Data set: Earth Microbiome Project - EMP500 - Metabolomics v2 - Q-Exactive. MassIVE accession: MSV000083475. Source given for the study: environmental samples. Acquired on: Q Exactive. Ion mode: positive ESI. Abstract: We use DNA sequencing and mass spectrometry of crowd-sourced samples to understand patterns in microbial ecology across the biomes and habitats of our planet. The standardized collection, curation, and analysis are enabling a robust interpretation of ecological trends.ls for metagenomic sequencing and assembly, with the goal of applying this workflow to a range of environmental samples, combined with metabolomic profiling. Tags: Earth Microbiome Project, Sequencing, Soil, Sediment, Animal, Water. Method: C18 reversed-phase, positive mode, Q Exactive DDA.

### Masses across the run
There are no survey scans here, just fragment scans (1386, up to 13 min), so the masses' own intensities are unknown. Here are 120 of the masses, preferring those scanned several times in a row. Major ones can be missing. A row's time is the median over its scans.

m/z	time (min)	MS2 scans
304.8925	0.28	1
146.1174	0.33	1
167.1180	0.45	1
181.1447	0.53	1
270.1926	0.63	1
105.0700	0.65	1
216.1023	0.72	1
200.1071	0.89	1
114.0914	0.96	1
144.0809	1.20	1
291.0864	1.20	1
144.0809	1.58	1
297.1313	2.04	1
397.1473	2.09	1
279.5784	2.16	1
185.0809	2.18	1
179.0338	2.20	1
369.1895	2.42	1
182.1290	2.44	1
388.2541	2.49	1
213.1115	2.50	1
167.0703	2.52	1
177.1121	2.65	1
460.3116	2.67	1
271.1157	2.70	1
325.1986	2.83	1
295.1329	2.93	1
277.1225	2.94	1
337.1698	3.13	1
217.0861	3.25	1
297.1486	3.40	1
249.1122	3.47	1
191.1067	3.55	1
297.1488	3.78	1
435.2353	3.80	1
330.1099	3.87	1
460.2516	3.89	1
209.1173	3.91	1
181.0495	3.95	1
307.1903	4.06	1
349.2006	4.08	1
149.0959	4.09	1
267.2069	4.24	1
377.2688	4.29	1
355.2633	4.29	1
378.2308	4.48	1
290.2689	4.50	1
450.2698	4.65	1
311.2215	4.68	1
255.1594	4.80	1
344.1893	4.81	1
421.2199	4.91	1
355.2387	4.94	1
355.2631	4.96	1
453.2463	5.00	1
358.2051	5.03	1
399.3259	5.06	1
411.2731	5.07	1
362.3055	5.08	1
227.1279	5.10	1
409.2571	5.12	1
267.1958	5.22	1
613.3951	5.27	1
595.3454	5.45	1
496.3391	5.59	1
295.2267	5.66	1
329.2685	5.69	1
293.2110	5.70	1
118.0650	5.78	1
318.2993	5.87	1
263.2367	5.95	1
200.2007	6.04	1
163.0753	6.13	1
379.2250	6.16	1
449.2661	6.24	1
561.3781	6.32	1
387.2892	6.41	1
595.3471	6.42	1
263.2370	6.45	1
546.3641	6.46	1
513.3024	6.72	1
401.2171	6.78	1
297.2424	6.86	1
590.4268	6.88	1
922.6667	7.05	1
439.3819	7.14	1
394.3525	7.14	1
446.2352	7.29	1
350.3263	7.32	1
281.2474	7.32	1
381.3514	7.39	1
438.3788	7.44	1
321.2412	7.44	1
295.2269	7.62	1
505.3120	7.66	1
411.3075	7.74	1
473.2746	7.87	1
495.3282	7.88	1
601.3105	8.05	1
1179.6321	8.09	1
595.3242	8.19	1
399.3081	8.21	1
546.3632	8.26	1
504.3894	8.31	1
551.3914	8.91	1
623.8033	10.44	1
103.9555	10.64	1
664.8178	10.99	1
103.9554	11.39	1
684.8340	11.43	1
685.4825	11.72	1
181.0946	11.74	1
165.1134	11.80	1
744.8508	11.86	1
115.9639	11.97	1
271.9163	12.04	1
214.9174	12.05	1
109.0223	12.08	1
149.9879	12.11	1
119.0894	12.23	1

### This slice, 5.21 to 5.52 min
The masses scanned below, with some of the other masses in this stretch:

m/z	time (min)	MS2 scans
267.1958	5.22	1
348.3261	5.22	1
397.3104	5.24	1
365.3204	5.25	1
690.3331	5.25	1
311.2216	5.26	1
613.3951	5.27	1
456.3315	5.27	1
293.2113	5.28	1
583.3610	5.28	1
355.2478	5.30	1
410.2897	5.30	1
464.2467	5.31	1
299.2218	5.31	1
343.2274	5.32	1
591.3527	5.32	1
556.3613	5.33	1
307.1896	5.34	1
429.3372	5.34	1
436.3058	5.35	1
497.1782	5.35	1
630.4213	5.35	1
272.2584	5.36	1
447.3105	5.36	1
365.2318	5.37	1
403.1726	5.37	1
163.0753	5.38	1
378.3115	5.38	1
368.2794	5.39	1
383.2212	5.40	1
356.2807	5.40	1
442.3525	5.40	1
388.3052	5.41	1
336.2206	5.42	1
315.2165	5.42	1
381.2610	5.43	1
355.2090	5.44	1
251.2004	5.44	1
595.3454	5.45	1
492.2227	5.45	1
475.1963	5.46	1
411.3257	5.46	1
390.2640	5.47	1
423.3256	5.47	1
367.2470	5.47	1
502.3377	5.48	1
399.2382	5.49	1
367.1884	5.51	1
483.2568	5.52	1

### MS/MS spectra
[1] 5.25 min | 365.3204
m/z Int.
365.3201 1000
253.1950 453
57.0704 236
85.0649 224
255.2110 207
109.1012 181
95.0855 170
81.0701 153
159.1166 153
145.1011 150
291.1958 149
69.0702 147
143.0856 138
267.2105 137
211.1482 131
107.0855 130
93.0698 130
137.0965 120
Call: Ion formula probably C27H41+.
Assigned peaks:
  365.3201: precursor
  267.2105: C20H27+
  255.2110: C19H27+
  253.1950: C19H25+
  211.1482: C16H19+
  159.1166: C12H15+
  145.1011: C11H13+
  143.0856: C11H11+
  109.1012: C8H13+
  107.0855: C8H11+
  95.0855: C7H11+
  93.0698: C7H9+
  81.0701: C6H9+
  69.0702: C5H9+
  57.0704: C4H9+

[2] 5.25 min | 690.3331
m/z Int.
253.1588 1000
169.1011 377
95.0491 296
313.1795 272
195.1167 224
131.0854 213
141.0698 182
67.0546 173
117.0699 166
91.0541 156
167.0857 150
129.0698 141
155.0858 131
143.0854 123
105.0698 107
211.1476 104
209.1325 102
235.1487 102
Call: Likely formula C32H48O15 ([M+NH4]+, ion C32H52NO15+).
Assigned peaks:
  313.1795: C20H25O3+
  253.1588: C18H21O+
  235.1487: C18H19+
  211.1476: C16H19+
  209.1325: C16H17+
  195.1167: C15H15+
  169.1011: C13H13+
  167.0857: C13H11+
  155.0858: C12H11+
  143.0854: C11H11+
  141.0698: C11H9+
  131.0854: C10H11+
  129.0698: C10H9+
  117.0699: C9H9+
  105.0698: C8H9+
  95.0491: C6H7O+
  91.0541: C7H7+
  67.0546: C5H7+

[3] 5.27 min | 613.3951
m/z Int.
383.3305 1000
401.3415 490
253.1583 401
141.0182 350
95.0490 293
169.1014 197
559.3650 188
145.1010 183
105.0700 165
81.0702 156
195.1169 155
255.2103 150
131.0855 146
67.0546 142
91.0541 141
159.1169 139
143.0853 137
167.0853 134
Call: Ion formula probably C33H57O10+.
Assigned peaks:
  401.3415: C27H45O2+
  383.3305: C27H43O+
  255.2103: C19H27+
  253.1583: C18H21O+
  195.1169: C15H15+
  169.1014: C13H13+
  167.0853: C13H11+
  159.1169: C12H15+
  145.1010: C11H13+
  143.0853: C11H11+
  141.0182: C6H5O4+
  131.0855: C10H11+
  105.0700: C8H9+
  95.0490: C6H7O+
  91.0541: C7H7+
  81.0702: C6H9+
  67.0546: C5H7+

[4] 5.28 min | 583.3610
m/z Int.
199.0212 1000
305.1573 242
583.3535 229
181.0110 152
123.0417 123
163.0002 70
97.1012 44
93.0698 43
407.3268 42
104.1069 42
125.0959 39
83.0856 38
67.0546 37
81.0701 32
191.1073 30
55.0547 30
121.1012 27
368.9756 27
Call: Ion formula probably C33H52NaO7+. This ion alone may not settle the call.
Assigned peaks:
  583.3535: precursor
  305.1573: C12H26NaO7+
  199.0212: C6H8NaO6+
  181.0110: C6H6NaO5+
  163.0002: C6H4NaO4+
  123.0417: C5H8NaO2+
  97.1012: C7H13+
  93.0698: C7H9+

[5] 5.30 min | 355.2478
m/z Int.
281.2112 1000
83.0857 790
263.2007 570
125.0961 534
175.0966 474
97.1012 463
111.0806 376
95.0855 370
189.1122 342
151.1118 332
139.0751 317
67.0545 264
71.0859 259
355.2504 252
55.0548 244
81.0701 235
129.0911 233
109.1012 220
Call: Ion formula C20H35O5+; adduct and structure open. This ion alone may not settle the call.
Assigned peaks:
  355.2504: precursor
  281.2112: C17H29O3+
  263.2007: C17H27O2+
  189.1122: C9H17O4+
  175.0966: C8H15O4+
  151.1118: C10H15O+
  139.0751: C8H11O2+
  129.0911: C7H13O2+
  125.0961: C8H13O+
  111.0806: C7H11O+
  109.1012: C8H13+
  97.1012: C7H13+
  95.0855: C7H11+
  83.0857: C6H11+
  81.0701: C6H9+
  71.0859: C5H11+
  67.0545: C5H7+
  55.0548: C4H7+

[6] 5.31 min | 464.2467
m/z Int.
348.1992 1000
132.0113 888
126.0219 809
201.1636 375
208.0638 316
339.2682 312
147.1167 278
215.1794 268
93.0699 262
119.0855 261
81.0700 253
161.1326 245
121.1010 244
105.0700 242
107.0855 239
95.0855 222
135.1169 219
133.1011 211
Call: Ion formula probably C25H38NO5S+.
Assigned peaks:
  348.1992: C20H30NO2S+
  339.2682: C24H35O+
  215.1794: C16H23+
  208.0638: C7H14NO4S+
  201.1636: C15H21+
  161.1326: C12H17+
  147.1167: C11H15+
  135.1169: C10H15+
  133.1011: C10H13+
  132.0113: C4H6NO2S+
  126.0219: C2H8NO3S+
  121.1010: C9H13+
  119.0855: C9H11+
  107.0855: C8H11+
  105.0700: C8H9+
  95.0855: C7H11+
  93.0699: C7H9+
  81.0700: C6H9+

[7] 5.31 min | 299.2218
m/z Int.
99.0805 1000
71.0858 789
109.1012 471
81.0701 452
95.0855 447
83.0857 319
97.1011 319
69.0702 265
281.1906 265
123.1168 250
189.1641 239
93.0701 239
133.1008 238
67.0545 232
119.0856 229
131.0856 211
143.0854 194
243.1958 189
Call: Ion formula C17H31O4+; adduct and structure open.
Assigned peaks:
  243.1958: C14H27O3+
  189.1641: C14H21+
  143.0854: C11H11+
  133.1008: C10H13+
  131.0856: C10H11+
  123.1168: C9H15+
  119.0856: C9H11+
  109.1012: C8H13+
  99.0805: C6H11O+
  97.1011: C7H13+
  95.0855: C7H11+
  93.0701: C7H9+
  83.0857: C6H11+
  81.0701: C6H9+
  71.0858: C5H11+
  69.0702: C5H9+
  67.0545: C5H7+

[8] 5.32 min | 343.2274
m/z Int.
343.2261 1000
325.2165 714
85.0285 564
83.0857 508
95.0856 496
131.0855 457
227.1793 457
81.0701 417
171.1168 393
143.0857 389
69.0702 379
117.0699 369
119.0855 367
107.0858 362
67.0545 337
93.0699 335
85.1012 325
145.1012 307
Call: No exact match. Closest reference: FA 20:5;O ([M+H-H2O]+ 301.2162), shifted by +42.0106 (+C2H2O). That gives C22H31O3+. Treat the relationship as a lead only.
Assigned peaks:
  343.2261: precursor
  325.2165: C22H29O2+
  171.1168: C13H15+
  145.1012: C11H13+
  143.0857: C11H11+
  131.0855: C10H11+
  119.0855: C9H11+
  117.0699: C9H9+
  107.0858: C8H11+
  95.0856: C7H11+
  93.0699: C7H9+
  83.0857: C6H11+
  81.0701: C6H9+
  69.0702: C5H9+
  67.0545: C5H7+

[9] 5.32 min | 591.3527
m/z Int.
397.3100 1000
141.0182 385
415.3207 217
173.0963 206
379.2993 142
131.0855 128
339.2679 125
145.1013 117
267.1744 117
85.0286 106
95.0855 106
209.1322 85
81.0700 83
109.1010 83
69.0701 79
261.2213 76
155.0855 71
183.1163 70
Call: Likely formula C33H50O9 ([M+H]+, ion C33H51O9+).
Assigned peaks:
  415.3207: C27H43O3+
  397.3100: C27H41O2+
  379.2993: C27H39O+
  339.2679: C24H35O+
  267.1744: C19H23O+
  261.2213: C18H29O+
  209.1322: C16H17+
  183.1163: C14H15+
  173.0963: C12H13O+
  155.0855: C12H11+
  145.1013: C11H13+
  141.0182: C6H5O4+
  131.0855: C10H11+
  109.1010: C8H13+
  95.0855: C7H11+
  85.0286: C4H5O2+
  81.0700: C6H9+
  69.0701: C5H9+

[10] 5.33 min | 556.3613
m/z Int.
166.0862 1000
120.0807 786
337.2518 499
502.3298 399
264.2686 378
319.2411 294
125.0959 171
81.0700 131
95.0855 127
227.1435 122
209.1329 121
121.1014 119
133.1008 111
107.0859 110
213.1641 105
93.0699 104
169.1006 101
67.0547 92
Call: Level 3: C33H49NO6 | [M+H]+ | Phe-CA or isomer | CC(CCC(=O)NC(Cc1ccccc1)C(=O)O)C1CCC2C3C(O)CC4CC(O)CCC4(C)C3CC(O)C12C The spectrum does not separate it from Phe-gMCA (CC(CCC(=O)NC(Cc1ccccc1)C(=O)O)C1CCC2C3C(O)C(O)C4CC(O)CCC4(C)C3CCC12C).
Assigned peaks:
  502.3298: C30H46O6+•
  337.2518: C24H33O+
  319.2411: C24H31+
  227.1435: C16H19O+
  213.1641: C16H21+
  209.1329: C16H17+
  169.1006: C13H13+
  166.0862: C9H12NO2+
  133.1008: C10H13+
  121.1014: C9H13+
  120.0807: C8H10N+
  107.0859: C8H11+
  95.0855: C7H11+
  93.0699: C7H9+
  81.0700: C6H9+

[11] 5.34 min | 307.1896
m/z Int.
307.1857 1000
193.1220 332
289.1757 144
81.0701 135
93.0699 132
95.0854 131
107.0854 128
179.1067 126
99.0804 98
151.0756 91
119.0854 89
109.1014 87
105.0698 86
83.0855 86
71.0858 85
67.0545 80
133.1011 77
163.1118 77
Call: Small ions: 163.1118 C11H15O+, 151.0756 C9H11O2+, 133.1011 C10H13+, 119.0854 C9H11+, 109.1014 C8H13+, 107.0854 C8H11+, 105.0698 C8H9+, 99.0804 C6H11O+, 95.0854 C7H11+, 93.0699 C7H9+, 83.0855 C6H11+, 81.0701 C6H9+, 71.0858 C5H11+, 67.0545 C5H7+. No confident formula. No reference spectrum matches.

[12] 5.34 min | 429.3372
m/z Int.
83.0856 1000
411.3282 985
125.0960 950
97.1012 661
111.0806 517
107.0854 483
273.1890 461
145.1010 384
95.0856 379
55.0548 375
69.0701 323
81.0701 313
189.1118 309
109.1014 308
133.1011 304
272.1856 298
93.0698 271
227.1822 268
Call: Small ions: 145.1010 C11H13+, 133.1011 C10H13+, 125.0960 C8H13O+, 111.0806 C7H11O+, 109.1014 C8H13+, 107.0854 C8H11+, 97.1012 C7H13+, 95.0856 C7H11+, 93.0698 C7H9+, 83.0856 C6H11+, 81.0701 C6H9+, 69.0701 C5H9+. No confident formula. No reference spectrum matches.

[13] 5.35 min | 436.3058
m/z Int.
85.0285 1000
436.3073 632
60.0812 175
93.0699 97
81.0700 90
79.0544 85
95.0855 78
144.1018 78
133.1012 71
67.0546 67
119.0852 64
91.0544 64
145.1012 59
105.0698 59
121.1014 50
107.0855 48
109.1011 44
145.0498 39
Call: Fragments are those of a acylcarnitine. Mass fits CAR 18:4;O, C25H41NO5, as [M+H]+.
Assigned peaks:
  436.3073: precursor
  145.1012: C11H13+
  144.1018: C7H14NO2+
  133.1012: C10H13+
  121.1014: C9H13+
  119.0852: C9H11+
  109.1011: C8H13+
  107.0855: C8H11+
  105.0698: C8H9+
  95.0855: C7H11+
  93.0699: C7H9+
  91.0544: C7H7+
  85.0285: C4H5O2+
  81.0700: C6H9+
  79.0544: C6H7+
  67.0546: C5H7+
  60.0812: C3H10N+

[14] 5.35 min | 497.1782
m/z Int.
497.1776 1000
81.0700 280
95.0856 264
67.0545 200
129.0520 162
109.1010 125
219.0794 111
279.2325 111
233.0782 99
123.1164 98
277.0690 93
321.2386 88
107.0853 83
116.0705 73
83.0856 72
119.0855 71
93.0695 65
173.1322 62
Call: Ion formula probably C25H30NaO9+.
Assigned peaks:
  497.1776: precursor
  277.0690: C12H14NaO6+
  233.0782: C11H14NaO4+
  173.1322: C13H17+
  129.0520: C4H10NaO3+
  123.1164: C9H15+
  119.0855: C9H11+
  109.1010: C8H13+
  107.0853: C8H11+
  95.0856: C7H11+
  93.0695: C7H9+
  83.0856: C6H11+
  81.0700: C6H9+
  67.0545: C5H7+

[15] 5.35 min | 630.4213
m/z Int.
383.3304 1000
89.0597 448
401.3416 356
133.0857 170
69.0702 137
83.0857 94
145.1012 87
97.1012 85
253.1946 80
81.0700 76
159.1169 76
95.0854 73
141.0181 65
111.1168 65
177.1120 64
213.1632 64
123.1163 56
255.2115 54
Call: Ion formula probably C33H60NO10+.
Assigned peaks:
  401.3416: C27H45O2+
  255.2115: C19H27+
  253.1946: C19H25+
  213.1632: C16H21+
  177.1120: C8H17O4+
  159.1169: C12H15+
  145.1012: C11H13+
  141.0181: C6H5O4+
  133.0857: C6H13O3+
  123.1163: C9H15+
  111.1168: C8H15+
  97.1012: C7H13+
  95.0854: C7H11+
  89.0597: C4H9O2+
  83.0857: C6H11+
  81.0700: C6H9+
  69.0702: C5H9+

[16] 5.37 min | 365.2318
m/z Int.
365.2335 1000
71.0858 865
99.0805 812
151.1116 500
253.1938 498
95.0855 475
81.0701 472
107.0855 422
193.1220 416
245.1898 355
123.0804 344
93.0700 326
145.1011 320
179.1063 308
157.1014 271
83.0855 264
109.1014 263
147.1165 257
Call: Ion formula probably C21H33O5+. A better scan would help confirm this.
Assigned peaks:
  365.2335: precursor
  245.1898: C17H25O+
  193.1220: C12H17O2+
  179.1063: C11H15O2+
  157.1014: C12H13+
  151.1116: C10H15O+
  147.1165: C11H15+
  145.1011: C11H13+
  123.0804: C8H11O+
  109.1014: C8H13+
  107.0855: C8H11+
  99.0805: C6H11O+
  95.0855: C7H11+
  93.0700: C7H9+
  83.0855: C6H11+
  81.0701: C6H9+
  71.0858: C5H11+

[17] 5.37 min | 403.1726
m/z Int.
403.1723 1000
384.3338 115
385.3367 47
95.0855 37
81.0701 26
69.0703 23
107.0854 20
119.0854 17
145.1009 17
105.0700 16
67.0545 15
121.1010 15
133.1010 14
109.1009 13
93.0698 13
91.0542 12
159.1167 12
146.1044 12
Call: Ion formula probably C20H28NaO7+.
Assigned peaks:
  403.1723: precursor
  159.1167: C12H15+
  145.1009: C11H13+
  133.1010: C10H13+
  121.1010: C9H13+
  119.0854: C9H11+
  109.1009: C8H13+
  107.0854: C8H11+
  105.0700: C8H9+
  95.0855: C7H11+
  93.0698: C7H9+
  91.0542: C7H7+
  81.0701: C6H9+
  69.0703: C5H9+
  67.0545: C5H7+

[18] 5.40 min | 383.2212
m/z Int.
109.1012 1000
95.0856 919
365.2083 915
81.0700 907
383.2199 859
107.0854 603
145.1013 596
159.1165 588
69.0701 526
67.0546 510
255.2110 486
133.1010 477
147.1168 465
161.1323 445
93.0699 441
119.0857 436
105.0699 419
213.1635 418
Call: Ion formula probably C24H31O4+. A better scan would help confirm this.
Assigned peaks:
  383.2199: precursor
  255.2110: C19H27+
  213.1635: C16H21+
  161.1323: C12H17+
  159.1165: C12H15+
  147.1168: C11H15+
  145.1013: C11H13+
  133.1010: C10H13+
  119.0857: C9H11+
  109.1012: C8H13+
  107.0854: C8H11+
  105.0699: C8H9+
  95.0856: C7H11+
  93.0699: C7H9+
  81.0700: C6H9+
  69.0701: C5H9+
  67.0546: C5H7+

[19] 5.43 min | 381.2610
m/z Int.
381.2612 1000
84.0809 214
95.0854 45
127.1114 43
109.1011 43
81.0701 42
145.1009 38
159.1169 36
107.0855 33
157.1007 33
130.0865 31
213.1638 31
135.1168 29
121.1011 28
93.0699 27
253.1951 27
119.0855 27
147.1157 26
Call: Small ions: 159.1169 C12H15+, 157.1007 C12H13+, 145.1009 C11H13+, 135.1168 C10H15+, 130.0865 C6H12NO2+, 127.1114 C8H15O+, 121.1011 C9H13+, 119.0855 C9H11+, 109.1011 C8H13+, 107.0855 C8H11+, 95.0854 C7H11+, 93.0699 C7H9+, 84.0809 C5H10N+, 81.0701 C6H9+. No confident formula. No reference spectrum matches.

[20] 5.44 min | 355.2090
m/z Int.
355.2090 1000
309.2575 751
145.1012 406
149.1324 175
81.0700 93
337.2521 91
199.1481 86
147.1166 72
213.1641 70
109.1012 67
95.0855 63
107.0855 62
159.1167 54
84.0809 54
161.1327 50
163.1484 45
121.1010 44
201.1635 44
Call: Small ions: 163.1484 C12H19+, 161.1327 C12H17+, 159.1167 C12H15+, 149.1324 C11H17+, 147.1166 C11H15+, 145.1012 C11H13+, 121.1010 C9H13+, 109.1012 C8H13+, 107.0855 C8H11+, 95.0855 C7H11+, 84.0809 C5H10N+, 81.0700 C6H9+. No confident formula. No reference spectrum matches.

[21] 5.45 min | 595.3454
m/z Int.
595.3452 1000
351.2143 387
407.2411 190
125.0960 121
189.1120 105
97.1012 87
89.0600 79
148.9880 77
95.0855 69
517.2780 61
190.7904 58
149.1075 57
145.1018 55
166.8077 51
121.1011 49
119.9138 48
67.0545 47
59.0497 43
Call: Likely formula C30H52O10 ([M+Na]+, ion C30H52NaO10+). A better scan would help confirm this.
Assigned peaks:
  595.3452: precursor
  407.2411: C21H36NaO6+
  351.2143: C18H32NaO5+
  189.1120: C9H17O4+
  145.1018: C11H13+
  125.0960: C8H13O+
  121.1011: C9H13+
  97.1012: C7H13+
  95.0855: C7H11+
  89.0600: C4H9O2+
  67.0545: C5H7+
  59.0497: C3H7O+

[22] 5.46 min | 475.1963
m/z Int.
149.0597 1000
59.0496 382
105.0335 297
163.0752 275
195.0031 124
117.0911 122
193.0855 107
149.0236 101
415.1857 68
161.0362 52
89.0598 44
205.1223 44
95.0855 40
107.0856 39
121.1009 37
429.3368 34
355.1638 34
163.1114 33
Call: Likely formula C25H30O9 ([M+H]+, ion C25H31O9+). A better scan would help confirm this.
Ranked candidates for C25H30O9 [M+H]+:
  O=C(OCCOCCOCCOCCOCCOC(=O)c1ccccc1)C(=O)c1ccccc1: 0.12
  something else: 0.88
Assigned peaks:
  205.1223: C13H17O2+
  193.0855: C11H13O3+
  163.0752: C10H11O2+
  149.0597: C9H9O2+
  149.0236: C8H5O3+
  117.0911: C6H13O2+
  105.0335: C7H5O+
  95.0855: C7H11+
  89.0598: C4H9O2+
  59.0496: C3H7O+

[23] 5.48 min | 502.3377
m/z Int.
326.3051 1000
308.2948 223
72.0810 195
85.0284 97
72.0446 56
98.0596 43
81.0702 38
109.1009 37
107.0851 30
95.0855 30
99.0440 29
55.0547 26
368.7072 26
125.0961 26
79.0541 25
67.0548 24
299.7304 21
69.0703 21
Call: Neutral losses: C6H8O6 to 326.3051. Candidate ion formulas, none certain: C26H48NO8+ 0.79. Under C26H48NO8+: fragment formulas: 326.3051 C20H40NO2+, 308.2948 C20H38NO+, 85.0284 C4H5O2+. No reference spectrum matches.

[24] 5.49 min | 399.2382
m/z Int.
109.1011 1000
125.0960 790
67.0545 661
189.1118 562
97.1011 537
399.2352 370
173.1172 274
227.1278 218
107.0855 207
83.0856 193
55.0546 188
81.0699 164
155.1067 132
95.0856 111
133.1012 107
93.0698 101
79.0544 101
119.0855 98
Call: Candidate ion formulas, none certain: C21H35O7+ 0.84. Under C21H35O7+: fragment formulas: 227.1278 C12H19O4+, 189.1118 C9H17O4+, 173.1172 C9H17O3+, 155.1067 C9H15O2+, 133.1012 C10H13+, 125.0960 C8H13O+, 119.0855 C9H11+, 109.1011 C8H13+, 107.0855 C8H11+, 97.1011 C7H13+, 95.0856 C7H11+, 93.0698 C7H9+, 83.0856 C6H11+, 81.0699 C6H9+, 79.0544 C6H7+, 67.0545 C5H7+, 55.0546 C4H7+. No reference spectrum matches. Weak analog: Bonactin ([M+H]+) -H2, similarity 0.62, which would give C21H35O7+.

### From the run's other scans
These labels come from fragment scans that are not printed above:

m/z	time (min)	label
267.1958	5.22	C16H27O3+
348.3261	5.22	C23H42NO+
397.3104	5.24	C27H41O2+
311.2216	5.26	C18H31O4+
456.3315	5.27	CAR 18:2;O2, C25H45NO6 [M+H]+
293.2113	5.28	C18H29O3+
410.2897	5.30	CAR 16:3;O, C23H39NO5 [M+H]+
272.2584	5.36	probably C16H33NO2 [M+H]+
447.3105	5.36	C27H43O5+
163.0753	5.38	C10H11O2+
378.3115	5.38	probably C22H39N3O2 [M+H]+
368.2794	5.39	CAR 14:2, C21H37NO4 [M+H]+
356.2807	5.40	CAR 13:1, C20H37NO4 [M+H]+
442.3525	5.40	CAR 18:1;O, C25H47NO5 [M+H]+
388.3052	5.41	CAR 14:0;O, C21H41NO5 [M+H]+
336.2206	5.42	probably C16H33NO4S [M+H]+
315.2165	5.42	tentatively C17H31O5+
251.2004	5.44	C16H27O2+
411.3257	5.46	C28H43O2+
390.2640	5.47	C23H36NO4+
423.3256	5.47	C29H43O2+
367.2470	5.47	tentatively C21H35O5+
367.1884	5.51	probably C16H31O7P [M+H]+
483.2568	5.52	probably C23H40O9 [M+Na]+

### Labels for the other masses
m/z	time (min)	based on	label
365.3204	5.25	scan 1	tentatively C27H41+
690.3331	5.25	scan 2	probably C32H48O15 [M+NH4]+
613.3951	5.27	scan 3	tentatively C33H57O10+
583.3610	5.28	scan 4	tentatively C33H52NaO7+
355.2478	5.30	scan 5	probably C20H35O5+
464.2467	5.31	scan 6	tentatively C25H38NO5S+
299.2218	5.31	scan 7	C17H31O4+
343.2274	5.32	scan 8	C22H31O3+
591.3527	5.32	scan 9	probably C33H50O9 [M+H]+
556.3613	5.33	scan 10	tentatively Phe-CA or an isomer, C33H49NO6 [M+H]+
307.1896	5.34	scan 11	unassigned
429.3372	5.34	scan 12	unassigned
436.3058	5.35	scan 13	CAR 18:4;O, C25H41NO5 [M+H]+
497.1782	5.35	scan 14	tentatively C25H30NaO9+
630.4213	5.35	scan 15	tentatively C33H60NO10+
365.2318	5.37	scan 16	tentatively C21H33O5+
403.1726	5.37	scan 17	tentatively C20H28NaO7+
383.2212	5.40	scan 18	tentatively C24H31O4+
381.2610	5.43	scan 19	unassigned
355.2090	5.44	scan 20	unassigned
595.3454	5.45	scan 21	probably C30H52O10 [M+Na]+
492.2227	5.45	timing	probably [M+NH4]+ of the molecule that gives 475.1963 (C25H30O9)
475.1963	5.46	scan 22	probably C25H30O9 [M+H]+
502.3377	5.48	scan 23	unassigned
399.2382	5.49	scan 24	unassigned

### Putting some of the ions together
- At 5.46 min, 2 masses probably come from one molecule, C25H30O9: 475.1963 [M+H]+ and 492.2227 [M+NH4]+.